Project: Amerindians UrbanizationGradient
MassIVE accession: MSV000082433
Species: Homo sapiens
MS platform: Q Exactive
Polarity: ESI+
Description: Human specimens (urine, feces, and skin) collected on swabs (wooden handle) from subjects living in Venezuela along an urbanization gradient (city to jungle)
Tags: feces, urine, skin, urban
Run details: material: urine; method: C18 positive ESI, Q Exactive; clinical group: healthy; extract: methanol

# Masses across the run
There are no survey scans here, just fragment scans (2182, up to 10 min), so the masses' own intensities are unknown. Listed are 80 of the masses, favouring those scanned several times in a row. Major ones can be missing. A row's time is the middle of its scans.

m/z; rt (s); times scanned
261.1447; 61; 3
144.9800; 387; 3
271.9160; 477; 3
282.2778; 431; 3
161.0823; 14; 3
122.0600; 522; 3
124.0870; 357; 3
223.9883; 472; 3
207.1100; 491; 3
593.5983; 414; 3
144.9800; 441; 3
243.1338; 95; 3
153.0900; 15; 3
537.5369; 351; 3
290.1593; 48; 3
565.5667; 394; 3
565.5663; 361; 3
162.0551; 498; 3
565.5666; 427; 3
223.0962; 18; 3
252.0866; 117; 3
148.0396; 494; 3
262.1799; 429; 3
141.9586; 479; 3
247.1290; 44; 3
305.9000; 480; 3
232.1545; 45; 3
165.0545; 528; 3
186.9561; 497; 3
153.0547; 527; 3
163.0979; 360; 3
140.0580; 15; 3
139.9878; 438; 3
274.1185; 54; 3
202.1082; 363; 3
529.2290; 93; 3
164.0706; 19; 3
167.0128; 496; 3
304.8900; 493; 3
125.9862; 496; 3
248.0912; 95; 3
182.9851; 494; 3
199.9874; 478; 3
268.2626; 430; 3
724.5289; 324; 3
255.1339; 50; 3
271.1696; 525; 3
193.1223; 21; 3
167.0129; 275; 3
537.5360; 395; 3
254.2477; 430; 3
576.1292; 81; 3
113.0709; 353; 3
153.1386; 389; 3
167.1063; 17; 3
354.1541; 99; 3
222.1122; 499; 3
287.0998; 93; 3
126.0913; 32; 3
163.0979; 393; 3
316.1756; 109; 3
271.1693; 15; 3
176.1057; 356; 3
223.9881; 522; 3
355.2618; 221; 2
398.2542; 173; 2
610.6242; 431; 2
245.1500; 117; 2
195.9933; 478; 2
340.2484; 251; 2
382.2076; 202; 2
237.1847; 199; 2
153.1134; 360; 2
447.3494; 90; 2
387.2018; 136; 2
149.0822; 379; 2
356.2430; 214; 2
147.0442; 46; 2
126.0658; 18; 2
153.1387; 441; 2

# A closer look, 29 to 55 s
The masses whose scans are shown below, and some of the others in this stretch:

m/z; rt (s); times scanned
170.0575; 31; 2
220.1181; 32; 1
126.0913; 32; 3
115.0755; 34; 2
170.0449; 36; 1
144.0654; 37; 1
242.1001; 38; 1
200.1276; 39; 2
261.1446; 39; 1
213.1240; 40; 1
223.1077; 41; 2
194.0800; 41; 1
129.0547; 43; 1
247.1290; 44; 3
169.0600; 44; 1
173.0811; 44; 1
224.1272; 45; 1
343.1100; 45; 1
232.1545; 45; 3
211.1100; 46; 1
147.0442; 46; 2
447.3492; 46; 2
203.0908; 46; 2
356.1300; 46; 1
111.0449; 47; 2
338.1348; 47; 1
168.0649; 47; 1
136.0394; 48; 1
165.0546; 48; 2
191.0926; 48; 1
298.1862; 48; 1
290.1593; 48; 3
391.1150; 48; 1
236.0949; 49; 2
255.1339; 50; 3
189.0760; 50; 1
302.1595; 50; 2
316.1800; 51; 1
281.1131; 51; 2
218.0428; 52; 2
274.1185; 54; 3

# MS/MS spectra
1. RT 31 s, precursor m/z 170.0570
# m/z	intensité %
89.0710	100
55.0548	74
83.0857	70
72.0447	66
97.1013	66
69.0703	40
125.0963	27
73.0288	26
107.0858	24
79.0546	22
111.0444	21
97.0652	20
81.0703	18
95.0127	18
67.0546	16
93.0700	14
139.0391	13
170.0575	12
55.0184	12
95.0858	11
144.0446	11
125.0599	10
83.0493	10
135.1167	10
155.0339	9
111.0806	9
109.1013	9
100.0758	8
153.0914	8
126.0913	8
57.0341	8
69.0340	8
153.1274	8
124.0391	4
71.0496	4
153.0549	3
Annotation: Low-mass fragments fit 111.0444 C6H7O2+, 97.0652 C6H9O+, 95.0127 C5H3O2+, 93.0700 C7H9+, 79.0546 C6H7+, 73.0288 C3H5O2+, 72.0447 C3H6NO+, 69.0340 C4H5O+, 67.0546 C5H7+, 57.0341 C3H5O+, 55.0548 C4H7+, 55.0184 C3H3O+.

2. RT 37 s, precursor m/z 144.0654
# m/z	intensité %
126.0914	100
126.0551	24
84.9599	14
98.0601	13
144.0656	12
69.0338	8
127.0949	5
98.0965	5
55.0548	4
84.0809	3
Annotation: Likely formula C6H9NO3 ([M+H]+, ion C6H10NO3+). Some main peaks are unassigned, so the spectrum may be mixed.

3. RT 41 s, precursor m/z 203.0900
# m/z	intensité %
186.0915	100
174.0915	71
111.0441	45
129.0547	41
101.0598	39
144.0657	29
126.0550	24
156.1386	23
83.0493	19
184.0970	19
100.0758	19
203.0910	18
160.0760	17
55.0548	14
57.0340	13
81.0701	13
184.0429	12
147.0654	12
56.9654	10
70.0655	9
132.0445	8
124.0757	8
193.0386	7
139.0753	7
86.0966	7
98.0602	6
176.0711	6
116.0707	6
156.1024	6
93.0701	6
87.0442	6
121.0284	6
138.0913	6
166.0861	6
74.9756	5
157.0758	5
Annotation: Tentative composition C9H15O5+. This scan alone may not settle the call. Some main peaks are unassigned, so the spectrum may be mixed.

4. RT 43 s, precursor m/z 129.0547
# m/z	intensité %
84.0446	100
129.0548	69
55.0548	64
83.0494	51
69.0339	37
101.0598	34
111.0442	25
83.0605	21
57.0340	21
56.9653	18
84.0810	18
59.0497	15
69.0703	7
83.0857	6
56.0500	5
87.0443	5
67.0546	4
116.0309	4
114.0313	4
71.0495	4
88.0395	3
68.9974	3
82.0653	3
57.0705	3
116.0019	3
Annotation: Mass differences fit CO to 101.0598, CH2O2 to 83.0494, C2H4O2 to 69.0339, C2H2O3 to 55.0548. Low-mass fragments fit 84.0446 C4H6NO+, 83.0605 C4H7N2+, 83.0494 C5H7O+, 69.0703 C5H9+, 69.0339 C4H5O+, 59.0497 C3H7O+, 57.0340 C3H5O+, 56.0500 C3H6N+, 55.0548 C4H7+.

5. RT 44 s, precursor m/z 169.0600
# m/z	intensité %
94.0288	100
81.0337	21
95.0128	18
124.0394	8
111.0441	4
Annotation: Likely formula C7H8N2O3 ([M+H]+, ion C7H9N2O3+).
Peaks:
- 124.0394 C6H6NO2+ loss of CH3NO
- 95.0128 C5H3O2+ loss of C2H6N2O
- 94.0288 C5H4NO+ loss of C2H5NO2
- 81.0337 C5H5O+ loss of C2H4N2O2

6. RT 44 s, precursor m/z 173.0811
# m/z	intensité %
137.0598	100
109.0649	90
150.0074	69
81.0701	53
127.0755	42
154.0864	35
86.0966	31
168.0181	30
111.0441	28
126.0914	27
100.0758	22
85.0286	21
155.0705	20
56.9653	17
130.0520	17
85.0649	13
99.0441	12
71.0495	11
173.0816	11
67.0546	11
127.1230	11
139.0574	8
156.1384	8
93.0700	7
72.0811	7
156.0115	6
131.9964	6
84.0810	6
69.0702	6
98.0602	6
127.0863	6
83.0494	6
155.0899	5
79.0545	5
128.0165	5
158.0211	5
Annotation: Mass differences fit H2O to 155.0705, 2 H2O to 137.0598, CH2O2 to 127.0755, CH2O2 + H2O to 109.0649. Low-mass fragments fit 155.0705 C8H11O3+, 93.0700 C7H9+, 85.0286 C4H5O2+, 83.0494 C5H7O+, 81.0701 C6H9+, 79.0545 C6H7+, 71.0495 C4H7O+, 69.0702 C5H9+, 67.0546 C5H7+.

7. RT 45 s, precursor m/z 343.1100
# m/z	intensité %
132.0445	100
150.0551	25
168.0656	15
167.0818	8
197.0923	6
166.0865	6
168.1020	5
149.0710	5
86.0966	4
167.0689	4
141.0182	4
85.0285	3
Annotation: Tentative formulas, best first: C12H20N2NaO8+ 0.12.

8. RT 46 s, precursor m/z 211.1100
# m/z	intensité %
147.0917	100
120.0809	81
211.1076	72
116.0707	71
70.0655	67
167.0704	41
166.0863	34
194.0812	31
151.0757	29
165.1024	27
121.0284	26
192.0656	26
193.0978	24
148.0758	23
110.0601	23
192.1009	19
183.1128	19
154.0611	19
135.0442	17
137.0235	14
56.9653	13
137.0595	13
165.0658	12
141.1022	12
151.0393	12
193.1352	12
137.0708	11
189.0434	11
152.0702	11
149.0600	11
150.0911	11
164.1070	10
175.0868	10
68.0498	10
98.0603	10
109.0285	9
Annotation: Low-mass fragments fit 147.0917 C9H11N2+, 98.0603 C5H8NO+, 70.0655 C4H8N+, 68.0498 C4H6N+.

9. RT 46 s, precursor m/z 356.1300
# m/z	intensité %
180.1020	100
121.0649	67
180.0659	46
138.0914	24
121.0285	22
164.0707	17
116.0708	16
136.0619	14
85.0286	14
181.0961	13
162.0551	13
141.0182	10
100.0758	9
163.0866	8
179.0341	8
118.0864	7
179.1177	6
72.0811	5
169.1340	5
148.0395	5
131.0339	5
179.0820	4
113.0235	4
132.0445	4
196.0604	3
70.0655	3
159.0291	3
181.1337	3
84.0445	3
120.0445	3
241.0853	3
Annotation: Low-mass fragments fit 118.0864 C5H12NO2+, 116.0708 C5H10NO2+, 85.0286 C4H5O2+.

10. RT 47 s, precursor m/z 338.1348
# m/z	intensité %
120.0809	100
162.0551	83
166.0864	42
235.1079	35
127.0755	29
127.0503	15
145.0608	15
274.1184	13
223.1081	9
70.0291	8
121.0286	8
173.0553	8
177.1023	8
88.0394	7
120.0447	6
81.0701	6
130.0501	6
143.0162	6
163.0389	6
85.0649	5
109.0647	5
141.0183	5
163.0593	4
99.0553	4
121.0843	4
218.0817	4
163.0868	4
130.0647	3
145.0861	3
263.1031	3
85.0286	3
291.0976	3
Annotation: Tentatively Asp-Gly-Phe, NC(CC(=O)O)C(=O)NCC(=O)NC(Cc1ccccc1)C(=O)O or a related isomer (C15H19N3O6, [M+H]+).
Peaks:
- 274.1184 C14H16N3O3+ loss of CH2O2 + H2O
- 235.1079 C12H15N2O3+ loss of C3H5NO3
- 223.1081 C11H15N2O3+ loss of C4H5NO3
- 218.0817 C12H12NO3+ loss of C3H8N2O3
- 177.1023 C10H13N2O+ loss of C5H7NO5
- 173.0553 C6H9N2O4+ loss of C9H11NO2
- 166.0864 C9H12NO2+ loss of C6H8N2O4
- 163.0389 C9H7O3+ loss of C6H13N3O3
- 162.0551 C9H8NO2+ loss of C6H12N2O4
- 145.0608 C5H9N2O3+ loss of C10H11NO3
- 141.0183 C6H5O4+ loss of C9H15N3O2
- 130.0501 C5H8NO3+
- 127.0755 C7H11O2+
- 127.0503 C5H7N2O2+
- 121.0286 C7H5O2+
- 120.0809 C8H10N+
- 120.0447 C7H6NO+
- 109.0647 C7H9O+
- 99.0553 C4H7N2O+
- 88.0394 C3H6NO2+
- 85.0649 C5H9O+
- 81.0701 C6H9+
- 70.0291 C3H4NO+
Ranked candidates for C15H19N3O6 [M+H]+:
- Asp-Gly-Phe, NC(CC(=O)O)C(=O)NCC(=O)NC(Cc1ccccc1)C(=O)O, p=0.14
- Gly-Asp-Phe, NCC(=O)NC(CC(=O)O)C(=O)NC(Cc1ccccc1)C(=O)O, p=0.03
- none of these, p=0.83

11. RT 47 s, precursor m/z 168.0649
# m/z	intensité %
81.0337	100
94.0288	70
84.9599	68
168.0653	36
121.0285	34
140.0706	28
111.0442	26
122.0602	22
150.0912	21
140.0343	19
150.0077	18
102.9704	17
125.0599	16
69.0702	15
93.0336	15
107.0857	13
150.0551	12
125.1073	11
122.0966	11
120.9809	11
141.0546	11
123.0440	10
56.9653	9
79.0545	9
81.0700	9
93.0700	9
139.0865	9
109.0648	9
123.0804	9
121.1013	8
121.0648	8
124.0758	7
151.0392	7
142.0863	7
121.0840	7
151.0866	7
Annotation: Likely formula C8H9NO3 ([M+H]+, ion C8H10NO3+).
Peaks:
- 168.0653 precursor
- 151.0392 C8H7O3+ loss of NH3
- 150.0551 C8H8NO2+ loss of H2O
- 141.0546 C7H9O3+ loss of HCN
- 140.0706 C7H10NO2+ loss of CO
- 140.0343 C6H6NO3+ loss of C2H4
- 125.0599 C7H9O2+ loss of HNCO
- 124.0758 C7H10NO+ loss of CO2
- 123.0440 C7H7O2+ loss of CH3NO
- 122.0602 C7H8NO+ loss of CH2O2
- 121.0285 C7H5O2+ loss of CH5NO
- 111.0442 C6H7O2+ loss of C2H3NO
- 109.0648 C7H9O+ loss of CHNO2
- 94.0288 C5H4NO+ loss of C3H6O2
- 93.0700 C7H9+ loss of CHNO3
- 93.0336 C6H5O+ loss of C2H5NO2
- 81.0700 C6H9+ loss of C2HNO3
- 81.0337 C5H5O+ loss of C3H5NO2
- 79.0545 C6H7+ loss of C2H3NO3
- 69.0702 C5H9+ loss of C3HNO3

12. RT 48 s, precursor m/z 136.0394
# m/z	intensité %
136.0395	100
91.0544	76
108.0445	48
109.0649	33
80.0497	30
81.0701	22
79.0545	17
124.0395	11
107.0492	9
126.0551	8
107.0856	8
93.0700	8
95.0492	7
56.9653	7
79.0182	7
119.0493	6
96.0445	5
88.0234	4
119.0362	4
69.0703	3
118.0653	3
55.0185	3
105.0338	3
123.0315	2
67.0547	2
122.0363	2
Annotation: Composition C7H6NO2+; not identified further.

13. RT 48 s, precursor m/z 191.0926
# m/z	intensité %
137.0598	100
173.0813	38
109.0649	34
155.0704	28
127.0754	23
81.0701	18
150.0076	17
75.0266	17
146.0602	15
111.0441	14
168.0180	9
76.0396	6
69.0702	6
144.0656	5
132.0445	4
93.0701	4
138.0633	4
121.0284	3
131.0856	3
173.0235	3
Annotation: Likely formula C8H14O5 ([M+H]+, ion C8H15O5+).
Peaks:
- 173.0813 C8H13O4+ loss of H2O
- 155.0704 C8H11O3+ loss of 2 H2O
- 137.0598 C8H9O2+ loss of 3 H2O
- 127.0754 C7H11O2+ loss of CH2O2 + H2O
- 111.0441 C6H7O2+
- 109.0649 C7H9O+
- 81.0701 C6H9+ loss of C2H6O5
- 69.0702 C5H9+ loss of C3H6O5

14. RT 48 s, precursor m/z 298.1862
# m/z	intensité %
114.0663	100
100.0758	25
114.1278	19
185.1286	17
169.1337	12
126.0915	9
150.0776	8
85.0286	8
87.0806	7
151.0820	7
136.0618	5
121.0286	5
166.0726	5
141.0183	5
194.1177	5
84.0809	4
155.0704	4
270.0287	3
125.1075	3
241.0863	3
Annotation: Low-mass fragments fit 114.1278 C7H16N+, 85.0286 C4H5O2+.

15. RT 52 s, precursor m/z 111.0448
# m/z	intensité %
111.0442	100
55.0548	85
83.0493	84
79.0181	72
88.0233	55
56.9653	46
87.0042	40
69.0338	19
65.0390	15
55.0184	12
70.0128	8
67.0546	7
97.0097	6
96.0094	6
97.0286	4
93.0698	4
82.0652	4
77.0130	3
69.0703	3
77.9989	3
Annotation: Composition C6H7O2+; not identified further.
Peaks:
- 111.0442 precursor
- 97.0286 C5H5O2+ loss of CH2
- 83.0493 C5H7O+ loss of CO
- 79.0181 C5H3O+ loss of CH4O
- 69.0338 C4H5O+ loss of C2H2O
- 67.0546 C5H7+ loss of CO2
- 65.0390 C5H5+ loss of CH2O2
- 55.0548 C4H7+ loss of C2O2
- 55.0184 C3H3O+ loss of C3H4O

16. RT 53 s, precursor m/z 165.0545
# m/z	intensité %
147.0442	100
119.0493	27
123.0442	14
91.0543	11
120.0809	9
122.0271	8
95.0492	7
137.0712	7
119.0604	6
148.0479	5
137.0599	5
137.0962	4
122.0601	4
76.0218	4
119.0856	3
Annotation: Composition C9H9O3+; not identified further. Likely class: Cinnamic acids and derivatives.
Peaks:
- 147.0442 C9H7O2+ loss of H2O
- 137.0599 C8H9O2+ loss of CO
- 123.0442 C7H7O2+ loss of C2H2O
- 119.0493 C8H7O+ loss of CH2O2
- 95.0492 C6H7O+ loss of C3H2O2
- 91.0543 C7H7+ loss of C2H2O3

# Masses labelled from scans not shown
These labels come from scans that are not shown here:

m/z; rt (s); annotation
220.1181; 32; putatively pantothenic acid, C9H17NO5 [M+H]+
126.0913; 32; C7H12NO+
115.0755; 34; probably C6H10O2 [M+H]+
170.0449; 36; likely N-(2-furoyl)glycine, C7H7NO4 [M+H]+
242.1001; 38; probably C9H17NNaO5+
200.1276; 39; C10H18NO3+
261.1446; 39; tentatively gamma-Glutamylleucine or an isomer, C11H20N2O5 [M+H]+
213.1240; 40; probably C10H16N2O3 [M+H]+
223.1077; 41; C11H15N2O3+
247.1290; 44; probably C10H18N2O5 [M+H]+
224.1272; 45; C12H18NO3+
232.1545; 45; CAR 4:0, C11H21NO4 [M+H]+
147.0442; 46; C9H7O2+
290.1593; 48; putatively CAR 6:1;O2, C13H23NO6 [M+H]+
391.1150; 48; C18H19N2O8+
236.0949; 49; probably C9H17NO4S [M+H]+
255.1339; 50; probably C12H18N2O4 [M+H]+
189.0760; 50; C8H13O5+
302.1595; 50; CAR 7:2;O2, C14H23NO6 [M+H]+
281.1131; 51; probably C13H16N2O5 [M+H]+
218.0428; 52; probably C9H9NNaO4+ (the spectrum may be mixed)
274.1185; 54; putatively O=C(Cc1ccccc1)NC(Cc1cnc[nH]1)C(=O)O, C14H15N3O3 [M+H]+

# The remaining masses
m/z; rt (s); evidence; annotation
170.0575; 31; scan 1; unassigned
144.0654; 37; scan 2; probably C6H9NO3 [M+H]+ (the spectrum may be mixed)
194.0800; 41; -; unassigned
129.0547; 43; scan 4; unassigned
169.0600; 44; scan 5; probably C7H8N2O3 [M+H]+
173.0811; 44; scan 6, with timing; probably [M+H-H2O]+ of the molecule that gives 191.0926 (C8H14O5)
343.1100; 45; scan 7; unassigned
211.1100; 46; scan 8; unassigned
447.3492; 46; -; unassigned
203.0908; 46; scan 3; tentatively C9H15O5+ (the spectrum may be mixed)
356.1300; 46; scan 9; unassigned
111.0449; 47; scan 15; C6H7O2+
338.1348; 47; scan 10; tentatively Asp-Gly-Phe or an isomer, C15H19N3O6 [M+H]+
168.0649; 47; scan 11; probably C8H9NO3 [M+H]+
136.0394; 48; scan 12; probably C7H6NO2+
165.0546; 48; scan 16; C9H9O3+
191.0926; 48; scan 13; probably C8H14O5 [M+H]+
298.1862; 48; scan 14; unassigned
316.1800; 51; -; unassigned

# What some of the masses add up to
- At 48 s, 2 masses probably come from one molecule, C8H14O5: 191.0926 [M+H]+ and 173.0811 [M+H-H2O]+.